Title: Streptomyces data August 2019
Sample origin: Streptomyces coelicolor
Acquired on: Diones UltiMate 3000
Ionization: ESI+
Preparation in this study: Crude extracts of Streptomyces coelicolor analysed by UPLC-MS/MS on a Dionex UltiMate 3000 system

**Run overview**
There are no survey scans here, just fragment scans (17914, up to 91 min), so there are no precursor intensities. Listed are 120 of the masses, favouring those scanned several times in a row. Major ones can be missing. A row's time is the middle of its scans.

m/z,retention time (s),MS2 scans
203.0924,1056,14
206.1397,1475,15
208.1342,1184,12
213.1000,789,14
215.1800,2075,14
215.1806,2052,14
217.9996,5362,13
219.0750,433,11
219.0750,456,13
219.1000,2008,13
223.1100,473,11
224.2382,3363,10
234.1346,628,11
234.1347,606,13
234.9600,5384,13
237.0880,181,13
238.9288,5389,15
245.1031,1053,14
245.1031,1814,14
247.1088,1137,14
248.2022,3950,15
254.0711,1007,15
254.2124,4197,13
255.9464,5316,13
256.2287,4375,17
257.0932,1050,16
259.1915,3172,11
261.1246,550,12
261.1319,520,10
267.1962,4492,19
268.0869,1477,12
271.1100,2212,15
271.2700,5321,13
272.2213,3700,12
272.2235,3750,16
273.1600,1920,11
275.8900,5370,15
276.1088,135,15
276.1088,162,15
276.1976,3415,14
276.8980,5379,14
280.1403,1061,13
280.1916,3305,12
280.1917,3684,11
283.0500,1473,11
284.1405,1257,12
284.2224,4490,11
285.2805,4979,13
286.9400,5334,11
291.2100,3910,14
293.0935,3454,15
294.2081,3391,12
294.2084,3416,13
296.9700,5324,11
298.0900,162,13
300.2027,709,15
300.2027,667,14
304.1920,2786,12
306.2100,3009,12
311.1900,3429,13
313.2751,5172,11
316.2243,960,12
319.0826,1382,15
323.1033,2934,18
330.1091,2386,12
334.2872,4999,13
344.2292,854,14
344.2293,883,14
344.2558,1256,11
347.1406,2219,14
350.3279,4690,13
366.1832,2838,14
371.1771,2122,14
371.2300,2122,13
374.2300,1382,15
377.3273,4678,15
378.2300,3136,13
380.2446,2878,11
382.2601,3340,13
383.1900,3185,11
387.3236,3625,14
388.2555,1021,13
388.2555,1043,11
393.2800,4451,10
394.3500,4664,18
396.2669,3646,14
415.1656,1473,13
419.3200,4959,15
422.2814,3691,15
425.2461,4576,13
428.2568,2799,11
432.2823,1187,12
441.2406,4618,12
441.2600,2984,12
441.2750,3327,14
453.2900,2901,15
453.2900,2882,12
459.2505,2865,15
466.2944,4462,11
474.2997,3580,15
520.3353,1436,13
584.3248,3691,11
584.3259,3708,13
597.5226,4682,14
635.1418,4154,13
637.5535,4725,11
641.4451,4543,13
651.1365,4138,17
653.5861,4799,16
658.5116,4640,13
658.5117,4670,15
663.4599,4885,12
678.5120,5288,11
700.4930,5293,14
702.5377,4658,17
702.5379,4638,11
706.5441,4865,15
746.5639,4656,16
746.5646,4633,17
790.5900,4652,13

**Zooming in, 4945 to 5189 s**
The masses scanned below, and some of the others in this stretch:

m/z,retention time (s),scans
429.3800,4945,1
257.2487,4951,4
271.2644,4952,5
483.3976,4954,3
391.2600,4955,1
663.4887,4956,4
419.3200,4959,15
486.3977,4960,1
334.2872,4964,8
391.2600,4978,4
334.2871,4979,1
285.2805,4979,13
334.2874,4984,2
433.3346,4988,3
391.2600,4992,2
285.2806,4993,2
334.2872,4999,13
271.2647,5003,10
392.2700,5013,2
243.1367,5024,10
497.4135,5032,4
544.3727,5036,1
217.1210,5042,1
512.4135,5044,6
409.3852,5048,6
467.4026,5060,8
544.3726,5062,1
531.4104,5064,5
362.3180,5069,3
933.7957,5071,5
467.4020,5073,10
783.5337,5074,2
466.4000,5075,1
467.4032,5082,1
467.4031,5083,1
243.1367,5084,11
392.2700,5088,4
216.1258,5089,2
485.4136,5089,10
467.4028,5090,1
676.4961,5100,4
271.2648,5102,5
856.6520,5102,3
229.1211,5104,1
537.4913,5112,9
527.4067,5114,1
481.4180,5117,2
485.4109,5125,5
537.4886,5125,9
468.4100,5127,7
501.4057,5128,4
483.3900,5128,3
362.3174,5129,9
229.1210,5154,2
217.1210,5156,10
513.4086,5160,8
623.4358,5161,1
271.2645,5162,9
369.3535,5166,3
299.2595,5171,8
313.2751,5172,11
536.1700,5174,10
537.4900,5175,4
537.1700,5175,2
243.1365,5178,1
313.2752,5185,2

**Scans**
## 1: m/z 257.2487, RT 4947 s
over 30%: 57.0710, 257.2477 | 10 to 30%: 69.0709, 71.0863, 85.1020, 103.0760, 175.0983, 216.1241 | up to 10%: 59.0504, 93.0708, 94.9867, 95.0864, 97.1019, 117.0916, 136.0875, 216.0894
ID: C16H33O2+; most likely C16H32O2 as [M+H]+. No structure assigned. (p = 0.84).
Fragment ions:
- 257.2477: C16H33O2+ precursor
- 117.0916: C6H13O2+
- 103.0760: C5H11O2+
- 97.1019: C7H13+
- 95.0864: C7H11+
- 93.0708: C7H9+
- 85.1020: C6H13+
- 71.0863: C5H11+
- 69.0709: C5H9+
- 59.0504: C3H7O+
- 57.0710: C4H9+
Possible structures for C16H32O2 [M+H]+ (probability):
- Palmitic acid, CCCCCCCCCCCCCCCC(=O)O (0.11)
- Methyl pentadecanoate, CCCCCCCCCCCCCCC(=O)OC (0.11)
- none of these (0.78)

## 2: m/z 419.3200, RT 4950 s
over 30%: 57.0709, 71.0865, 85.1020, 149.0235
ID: Low-mass fragments fit 85.1020 C6H13+, 71.0865 C5H11+. Formula: undetermined. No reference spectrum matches.

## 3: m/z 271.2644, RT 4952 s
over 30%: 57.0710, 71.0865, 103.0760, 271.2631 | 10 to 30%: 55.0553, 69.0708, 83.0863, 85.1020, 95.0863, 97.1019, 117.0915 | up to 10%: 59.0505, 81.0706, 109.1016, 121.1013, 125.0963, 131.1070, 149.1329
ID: Low-mass fragments fit 131.1070 C7H15O2+, 117.0915 C6H13O2+, 103.0760 C5H11O2+, 97.1019 C7H13+, 85.1020 C6H13+, 83.0863 C6H11+, 71.0865 C5H11+, 69.0708 C5H9+. Formula: undetermined. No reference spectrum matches.

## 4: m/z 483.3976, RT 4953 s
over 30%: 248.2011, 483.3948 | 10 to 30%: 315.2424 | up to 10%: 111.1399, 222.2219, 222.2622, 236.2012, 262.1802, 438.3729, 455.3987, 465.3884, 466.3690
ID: Ion formula probably C31H51N2O2+. A better scan would help confirm this.

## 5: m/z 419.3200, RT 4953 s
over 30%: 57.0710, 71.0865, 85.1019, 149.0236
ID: Low-mass fragments fit 85.1019 C6H13+, 71.0865 C5H11+. Formula: undetermined. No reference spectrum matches.

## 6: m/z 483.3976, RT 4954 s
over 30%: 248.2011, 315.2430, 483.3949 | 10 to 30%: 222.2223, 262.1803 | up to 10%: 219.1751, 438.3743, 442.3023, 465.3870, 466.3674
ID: Ion formula probably C31H51N2O2+. A better scan would help confirm this.

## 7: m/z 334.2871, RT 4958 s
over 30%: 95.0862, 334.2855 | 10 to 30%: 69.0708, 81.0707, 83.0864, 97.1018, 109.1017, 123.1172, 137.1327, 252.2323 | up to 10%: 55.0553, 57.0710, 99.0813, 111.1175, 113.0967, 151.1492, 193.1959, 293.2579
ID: Ion formula probably C20H36N3O+. (p = 0.68).
Fragment ions:
- 334.2855: C20H36N3O+ precursor
- 193.1959: C14H25+
- 151.1492: C11H19+
- 137.1327: C10H17+
- 123.1172: C9H15+
- 113.0967: C7H13O+
- 111.1175: C8H15+
- 109.1017: C8H13+
- 99.0813: C6H11O+
- 97.1018: C7H13+
- 95.0862: C7H11+
- 83.0864: C6H11+
- 81.0707: C6H9+
- 69.0708: C5H9+
- 57.0710: C4H9+
- 55.0553: C4H7+
Possible structures for C20H35N3O [M+H]+ (probability):
- CC(=O)CCCCCCCCCCCCN(CCC#N)CCC#N (in silico) (0.11)
- none of these (0.89)

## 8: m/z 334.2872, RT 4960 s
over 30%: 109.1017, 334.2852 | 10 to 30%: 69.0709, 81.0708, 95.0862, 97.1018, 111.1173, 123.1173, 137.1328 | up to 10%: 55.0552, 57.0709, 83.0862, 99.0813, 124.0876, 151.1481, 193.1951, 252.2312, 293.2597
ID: Low-mass fragments fit 137.1328 C10H17+, 124.0876 C6H10N3+, 123.1173 C9H15+, 111.1173 C8H15+, 109.1017 C8H13+, 99.0813 C6H11O+, 97.1018 C7H13+, 95.0862 C7H11+, 83.0862 C6H11+, 81.0708 C6H9+. Formula: undetermined. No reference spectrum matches.

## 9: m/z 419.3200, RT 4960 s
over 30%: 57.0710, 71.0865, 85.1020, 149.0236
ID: Low-mass fragments fit 85.1020 C6H13+, 71.0865 C5H11+. Formula: undetermined. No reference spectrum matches.

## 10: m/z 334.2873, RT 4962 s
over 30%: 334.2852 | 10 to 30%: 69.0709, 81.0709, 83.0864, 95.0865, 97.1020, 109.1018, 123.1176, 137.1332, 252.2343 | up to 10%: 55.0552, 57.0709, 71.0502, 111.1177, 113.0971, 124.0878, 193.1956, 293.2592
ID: Ion formula probably C20H36N3O+. (p = 0.68).
Fragment ions:
- 334.2852: C20H36N3O+ precursor
- 252.2343: C16H30NO+ (C4H6N2 lost)
- 193.1956: C14H25+
- 137.1332: C10H17+
- 124.0878: C6H10N3+
- 123.1176: C9H15+
- 113.0971: C7H13O+
- 111.1177: C8H15+
- 109.1018: C8H13+
- 97.1020: C7H13+
- 95.0865: C7H11+
- 83.0864: C6H11+
- 81.0709: C6H9+
- 71.0502: C4H7O+
- 69.0709: C5H9+
- 57.0709: C4H9+
- 55.0552: C4H7+
Possible structures for C20H35N3O [M+H]+ (probability):
- CC(=O)CCCCCCCCCCCCN(CCC#N)CCC#N (in silico) (0.11)
- none of these (0.89)

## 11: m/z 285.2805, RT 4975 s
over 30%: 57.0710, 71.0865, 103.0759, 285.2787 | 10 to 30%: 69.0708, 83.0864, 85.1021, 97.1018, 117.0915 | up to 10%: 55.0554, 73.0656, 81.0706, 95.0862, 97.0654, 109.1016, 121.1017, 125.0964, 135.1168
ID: Low-mass fragments fit 117.0915 C6H13O2+, 103.0759 C5H11O2+, 97.1018 C7H13+, 85.1021 C6H13+, 83.0864 C6H11+, 81.0706 C6H9+, 73.0656 C4H9O+, 71.0865 C5H11+, 69.0708 C5H9+. Formula: undetermined. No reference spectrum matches.

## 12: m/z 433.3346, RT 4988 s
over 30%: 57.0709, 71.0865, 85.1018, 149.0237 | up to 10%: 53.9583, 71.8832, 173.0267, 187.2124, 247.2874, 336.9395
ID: C27H45O4+; most likely C27H44O4 as [M+H]+. No structure assigned. (p = 0.91). Class: Benzene and substituted derivatives.
Fragment ions:
- 149.0237: C8H5O3+
- 85.1018: C6H13+
- 71.0865: C5H11+
- 57.0709: C4H9+
Possible structures for C27H44O4 [M+H]+ (probability):
- CC(C)CCCCCCCOC(=O)c1ccccc1C(=O)OCCCCCCC(C)C (0.14)
- 2-O-decyl 1-O-nonyl benzene-1,2-dicarboxylate, CCCCCCCCCCOC(=O)c1ccccc1C(=O)OCCCCCCCCC (0.09)
- none of these (0.77)

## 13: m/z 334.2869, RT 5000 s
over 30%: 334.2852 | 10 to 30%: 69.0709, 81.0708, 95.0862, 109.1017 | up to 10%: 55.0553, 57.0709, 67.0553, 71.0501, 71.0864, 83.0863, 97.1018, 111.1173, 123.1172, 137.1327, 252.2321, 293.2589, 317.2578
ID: Low-mass fragments fit 123.1172 C9H15+, 111.1173 C8H15+, 109.1017 C8H13+, 97.1018 C7H13+, 95.0862 C7H11+, 83.0863 C6H11+, 81.0708 C6H9+, 71.0864 C5H11+, 71.0501 C4H7O+. Formula: undetermined. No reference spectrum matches.

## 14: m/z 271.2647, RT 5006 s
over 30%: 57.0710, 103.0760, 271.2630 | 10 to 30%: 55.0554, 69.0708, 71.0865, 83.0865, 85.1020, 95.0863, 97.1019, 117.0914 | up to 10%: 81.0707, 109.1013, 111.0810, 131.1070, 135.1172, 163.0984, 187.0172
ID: Low-mass fragments fit 131.1070 C7H15O2+, 117.0914 C6H13O2+, 103.0760 C5H11O2+, 97.1019 C7H13+, 85.1020 C6H13+, 83.0865 C6H11+, 71.0865 C5H11+, 69.0708 C5H9+. Formula: undetermined. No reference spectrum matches.

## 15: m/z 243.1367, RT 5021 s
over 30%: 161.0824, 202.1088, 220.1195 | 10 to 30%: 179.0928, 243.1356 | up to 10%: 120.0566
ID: Ion formula C12H15N6+; adduct and structure open. Another ion of the same compound would help confirm this.

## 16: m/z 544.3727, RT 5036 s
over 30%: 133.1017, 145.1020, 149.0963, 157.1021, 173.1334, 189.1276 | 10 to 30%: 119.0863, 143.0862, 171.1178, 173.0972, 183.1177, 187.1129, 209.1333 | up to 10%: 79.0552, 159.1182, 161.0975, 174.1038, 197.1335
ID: Low-mass fragments fit 174.1038 C10H12N3+, 173.1334 C13H17+, 171.1178 C13H15+, 159.1182 C12H15+, 157.1021 C12H13+, 145.1020 C11H13+, 143.0862 C11H11+, 133.1017 C10H13+, 119.0863 C9H11+, 79.0552 C6H7+. Formula: undetermined. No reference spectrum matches.

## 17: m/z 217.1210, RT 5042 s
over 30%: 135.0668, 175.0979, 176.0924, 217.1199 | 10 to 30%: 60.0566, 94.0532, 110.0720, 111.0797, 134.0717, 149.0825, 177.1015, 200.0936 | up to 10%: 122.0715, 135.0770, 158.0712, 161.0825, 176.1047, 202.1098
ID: Ion formula probably C10H13N6+. (p = 0.74).
Fragment ions:
- 217.1199: C10H13N6+ precursor
- 200.0936: C10H10N5+ (NH3 lost)
- 177.1015: C8H11N5+•
- 175.0979: C9H11N4+ (CH2N2 lost)
- 161.0825: C8H9N4+ (C2H4N2 lost)
- 158.0712: C9H8N3+ (CH5N3 lost)
- 149.0825: C7H9N4+ (C3H4N2 lost)
- 135.0668: C6H7N4+ (C4H6N2 lost)
- 134.0717: C7H8N3+ (C3H5N3 lost)
- 122.0715: C6H8N3+ (C4H5N3 lost)
- 110.0720: C5H8N3+
- 94.0532: C5H6N2+•

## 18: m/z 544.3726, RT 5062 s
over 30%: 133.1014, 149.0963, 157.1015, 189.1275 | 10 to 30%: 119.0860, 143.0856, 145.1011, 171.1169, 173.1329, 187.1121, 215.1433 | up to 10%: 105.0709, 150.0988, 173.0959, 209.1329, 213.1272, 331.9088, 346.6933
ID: Low-mass fragments fit 133.1014 C10H13+, 119.0860 C9H11+, 105.0709 C8H9+. Formula: undetermined. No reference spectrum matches.

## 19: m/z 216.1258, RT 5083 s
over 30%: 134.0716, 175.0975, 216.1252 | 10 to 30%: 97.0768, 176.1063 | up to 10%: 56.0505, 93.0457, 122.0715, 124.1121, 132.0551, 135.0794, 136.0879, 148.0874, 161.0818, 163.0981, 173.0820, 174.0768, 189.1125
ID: Ion formula C11H14N5+; adduct and structure open. (p = 1.00).
Fragment ions:
- 216.1252: C11H14N5+ precursor
- 176.1063: C9H12N4+•
- 163.0981: C8H11N4+ (C3H3N lost)
- 148.0874: C8H10N3+ (C3H4N2 lost)
- 136.0879: C7H10N3+ (C4H4N2 lost)
- 135.0794: C7H9N3+•
- 134.0716: C7H8N3+ (C4H6N2 lost)
- 122.0715: C6H8N3+ (C5H6N2 lost)
- 97.0768: C5H9N2+
- 93.0457: C5H5N2+
- 56.0505: C3H6N+

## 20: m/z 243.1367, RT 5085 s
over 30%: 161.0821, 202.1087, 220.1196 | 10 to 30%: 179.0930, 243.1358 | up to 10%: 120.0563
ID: Ion formula C12H15N6+; adduct and structure open. Another ion of the same compound would help confirm this.

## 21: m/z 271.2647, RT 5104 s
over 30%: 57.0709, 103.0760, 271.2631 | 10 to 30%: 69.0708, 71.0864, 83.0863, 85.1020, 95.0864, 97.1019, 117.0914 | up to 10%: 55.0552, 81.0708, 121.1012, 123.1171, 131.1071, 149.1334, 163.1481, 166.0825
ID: Low-mass fragments fit 131.1071 C7H15O2+, 117.0914 C6H13O2+, 103.0760 C5H11O2+, 97.1019 C7H13+, 85.1020 C6H13+, 83.0863 C6H11+, 71.0864 C5H11+, 69.0708 C5H9+. Formula: undetermined. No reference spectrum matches.

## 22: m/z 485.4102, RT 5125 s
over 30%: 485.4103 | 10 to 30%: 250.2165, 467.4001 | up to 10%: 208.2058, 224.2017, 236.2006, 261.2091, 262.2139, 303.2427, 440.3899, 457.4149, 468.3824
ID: Losses from the precursor: H2O to 467.4001, CO to 457.4149, CH3NO to 440.3899. Formula: undetermined. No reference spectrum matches.

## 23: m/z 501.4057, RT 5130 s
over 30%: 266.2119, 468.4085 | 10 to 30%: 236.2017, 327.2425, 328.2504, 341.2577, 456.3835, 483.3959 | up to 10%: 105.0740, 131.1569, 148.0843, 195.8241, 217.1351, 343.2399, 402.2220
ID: Losses from the precursor: H2O to 483.3959, CH3NO to 456.3835. Formula: undetermined. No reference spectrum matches.

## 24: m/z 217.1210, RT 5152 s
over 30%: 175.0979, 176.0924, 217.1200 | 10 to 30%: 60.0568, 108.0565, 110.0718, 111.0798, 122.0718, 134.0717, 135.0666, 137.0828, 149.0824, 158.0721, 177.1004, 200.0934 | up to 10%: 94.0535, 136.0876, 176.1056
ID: Ion formula probably C10H13N6+. (p = 0.74).
Fragment ions:
- 217.1200: C10H13N6+ precursor
- 200.0934: C10H10N5+ (NH3 lost)
- 175.0979: C9H11N4+ (CH2N2 lost)
- 158.0721: C9H8N3+ (CH5N3 lost)
- 149.0824: C7H9N4+ (C3H4N2 lost)
- 137.0828: C6H9N4+ (C4H4N2 lost)
- 136.0876: C7H10N3+ (C3H3N3 lost)
- 135.0666: C6H7N4+ (C4H6N2 lost)
- 134.0717: C7H8N3+ (C3H5N3 lost)
- 122.0718: C6H8N3+ (C4H5N3 lost)
- 110.0718: C5H8N3+
- 108.0565: C5H6N3+
- 94.0535: C5H6N2+•

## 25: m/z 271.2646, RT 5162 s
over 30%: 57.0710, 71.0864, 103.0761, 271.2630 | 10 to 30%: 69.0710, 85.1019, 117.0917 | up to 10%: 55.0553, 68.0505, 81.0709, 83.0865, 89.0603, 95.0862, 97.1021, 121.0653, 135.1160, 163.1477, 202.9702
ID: Low-mass fragments fit 117.0917 C6H13O2+, 103.0761 C5H11O2+, 97.1021 C7H13+, 89.0603 C4H9O2+, 85.1019 C6H13+, 83.0865 C6H11+, 71.0864 C5H11+. Formula: undetermined. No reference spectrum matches.

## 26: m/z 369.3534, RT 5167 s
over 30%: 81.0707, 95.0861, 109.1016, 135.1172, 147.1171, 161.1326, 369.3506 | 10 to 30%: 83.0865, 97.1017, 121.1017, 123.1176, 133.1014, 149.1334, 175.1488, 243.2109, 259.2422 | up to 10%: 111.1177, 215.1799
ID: Low-mass fragments fit 149.1334 C11H17+, 135.1172 C10H15+, 133.1014 C10H13+, 123.1176 C9H15+, 121.1017 C9H13+, 111.1177 C8H15+, 109.1016 C8H13+, 97.1017 C7H13+, 95.0861 C7H11+, 83.0865 C6H11+, 81.0707 C6H9+. Formula: undetermined. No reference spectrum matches.

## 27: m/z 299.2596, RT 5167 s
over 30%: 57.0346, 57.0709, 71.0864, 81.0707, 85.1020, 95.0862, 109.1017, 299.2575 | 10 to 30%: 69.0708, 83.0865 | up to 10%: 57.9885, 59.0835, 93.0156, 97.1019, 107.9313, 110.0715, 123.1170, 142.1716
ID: Low-mass fragments fit 123.1170 C9H15+, 109.1017 C8H13+, 97.1019 C7H13+, 95.0862 C7H11+, 85.1020 C6H13+, 83.0865 C6H11+, 81.0707 C6H9+, 71.0864 C5H11+, 69.0708 C5H9+. Formula: undetermined. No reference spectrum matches.

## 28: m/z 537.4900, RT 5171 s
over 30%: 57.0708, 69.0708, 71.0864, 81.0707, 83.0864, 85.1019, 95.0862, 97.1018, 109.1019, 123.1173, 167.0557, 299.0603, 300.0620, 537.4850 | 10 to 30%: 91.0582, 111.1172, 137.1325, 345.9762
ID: Low-mass fragments fit 123.1173 C9H15+, 111.1172 C8H15+, 109.1019 C8H13+, 97.1018 C7H13+, 95.0862 C7H11+, 85.1019 C6H13+, 83.0864 C6H11+, 81.0707 C6H9+, 71.0864 C5H11+. Formula: undetermined. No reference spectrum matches.

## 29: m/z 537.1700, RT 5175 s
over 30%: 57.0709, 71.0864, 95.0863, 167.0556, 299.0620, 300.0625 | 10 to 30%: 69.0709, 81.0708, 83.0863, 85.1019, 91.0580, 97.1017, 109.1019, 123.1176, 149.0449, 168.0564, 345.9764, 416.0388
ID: Low-mass fragments fit 123.1176 C9H15+, 109.1019 C8H13+, 97.1017 C7H13+, 95.0863 C7H11+, 85.1019 C6H13+, 83.0863 C6H11+, 81.0708 C6H9+, 71.0864 C5H11+. Formula: undetermined. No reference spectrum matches.

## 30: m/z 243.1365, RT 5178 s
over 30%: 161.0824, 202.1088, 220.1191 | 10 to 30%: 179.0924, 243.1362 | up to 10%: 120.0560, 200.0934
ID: Ion formula C12H15N6+; adduct and structure open. Another ion of the same compound would help confirm this.

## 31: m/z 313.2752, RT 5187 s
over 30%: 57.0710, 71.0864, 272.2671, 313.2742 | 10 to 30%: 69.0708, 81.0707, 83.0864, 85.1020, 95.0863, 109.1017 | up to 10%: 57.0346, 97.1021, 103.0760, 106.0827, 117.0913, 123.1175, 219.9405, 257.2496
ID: Ion formula C19H37O3+; adduct and structure open. (p = 1.00). Class: Glycerolipids.
Fragment ions:
- 313.2742: C19H37O3+ precursor
- 257.2496: C16H33O2+ (C3H4O lost)
- 123.1175: C9H15+
- 117.0913: C6H13O2+
- 109.1017: C8H13+
- 103.0760: C5H11O2+
- 97.1021: C7H13+
- 95.0863: C7H11+
- 85.1020: C6H13+
- 83.0864: C6H11+
- 81.0707: C6H9+
- 71.0864: C5H11+
- 69.0708: C5H9+
- 57.0710: C4H9+
- 57.0346: C3H5O+

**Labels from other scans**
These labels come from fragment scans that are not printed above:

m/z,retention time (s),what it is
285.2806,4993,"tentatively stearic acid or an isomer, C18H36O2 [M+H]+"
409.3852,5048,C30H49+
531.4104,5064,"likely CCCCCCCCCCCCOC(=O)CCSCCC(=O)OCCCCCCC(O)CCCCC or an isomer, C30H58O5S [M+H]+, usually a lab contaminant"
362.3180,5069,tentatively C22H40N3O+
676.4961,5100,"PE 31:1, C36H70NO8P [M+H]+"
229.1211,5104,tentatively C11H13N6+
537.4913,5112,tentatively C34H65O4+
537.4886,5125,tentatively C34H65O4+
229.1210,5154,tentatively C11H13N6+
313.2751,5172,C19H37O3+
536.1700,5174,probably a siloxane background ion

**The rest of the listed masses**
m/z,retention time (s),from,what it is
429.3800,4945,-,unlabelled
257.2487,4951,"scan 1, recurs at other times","probably C16H32O2 [M+H]+ (perhaps background, or a peak's tail)"
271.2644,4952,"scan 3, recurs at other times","unlabelled (perhaps background, or a peak's tail)"
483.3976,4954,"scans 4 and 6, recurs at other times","tentatively C31H51N2O2+ (perhaps background, or a peak's tail)"
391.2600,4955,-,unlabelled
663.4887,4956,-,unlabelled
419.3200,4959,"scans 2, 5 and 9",unlabelled
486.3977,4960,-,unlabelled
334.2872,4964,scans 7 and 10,tentatively C20H36N3O+
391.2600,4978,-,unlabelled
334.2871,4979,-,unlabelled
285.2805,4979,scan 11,unlabelled
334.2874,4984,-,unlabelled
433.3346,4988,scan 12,probably C27H44O4 [M+H]+
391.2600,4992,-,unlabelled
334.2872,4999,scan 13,unlabelled
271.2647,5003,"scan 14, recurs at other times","unlabelled (perhaps background, or a peak's tail)"
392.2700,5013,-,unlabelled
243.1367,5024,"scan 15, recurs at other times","probably C12H15N6+ (perhaps background, or a peak's tail)"
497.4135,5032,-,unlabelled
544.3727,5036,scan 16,unlabelled
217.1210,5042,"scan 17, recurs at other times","tentatively C10H13N6+ (perhaps background, or a peak's tail)"
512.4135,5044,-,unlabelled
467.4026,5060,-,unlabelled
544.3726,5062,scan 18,unlabelled
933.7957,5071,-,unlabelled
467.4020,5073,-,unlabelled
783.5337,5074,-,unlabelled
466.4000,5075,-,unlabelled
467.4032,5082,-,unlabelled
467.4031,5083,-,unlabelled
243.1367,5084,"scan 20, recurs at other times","probably C12H15N6+ (perhaps background, or a peak's tail)"
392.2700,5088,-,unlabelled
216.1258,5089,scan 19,C11H14N5+
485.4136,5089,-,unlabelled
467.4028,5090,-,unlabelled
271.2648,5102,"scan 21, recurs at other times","unlabelled (perhaps background, or a peak's tail)"
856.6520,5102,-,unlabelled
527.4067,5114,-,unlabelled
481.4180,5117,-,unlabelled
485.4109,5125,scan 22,unlabelled
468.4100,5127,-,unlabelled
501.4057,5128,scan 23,unlabelled
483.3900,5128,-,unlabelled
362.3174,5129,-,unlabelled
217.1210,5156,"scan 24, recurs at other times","tentatively C10H13N6+ (perhaps background, or a peak's tail)"
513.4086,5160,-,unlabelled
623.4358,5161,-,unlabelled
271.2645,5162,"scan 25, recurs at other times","unlabelled (perhaps background, or a peak's tail)"
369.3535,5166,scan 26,unlabelled
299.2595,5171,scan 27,unlabelled
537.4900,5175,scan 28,unlabelled
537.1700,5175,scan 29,unlabelled
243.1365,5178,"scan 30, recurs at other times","probably C12H15N6+ (perhaps background, or a peak's tail)"
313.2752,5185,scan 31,C19H37O3+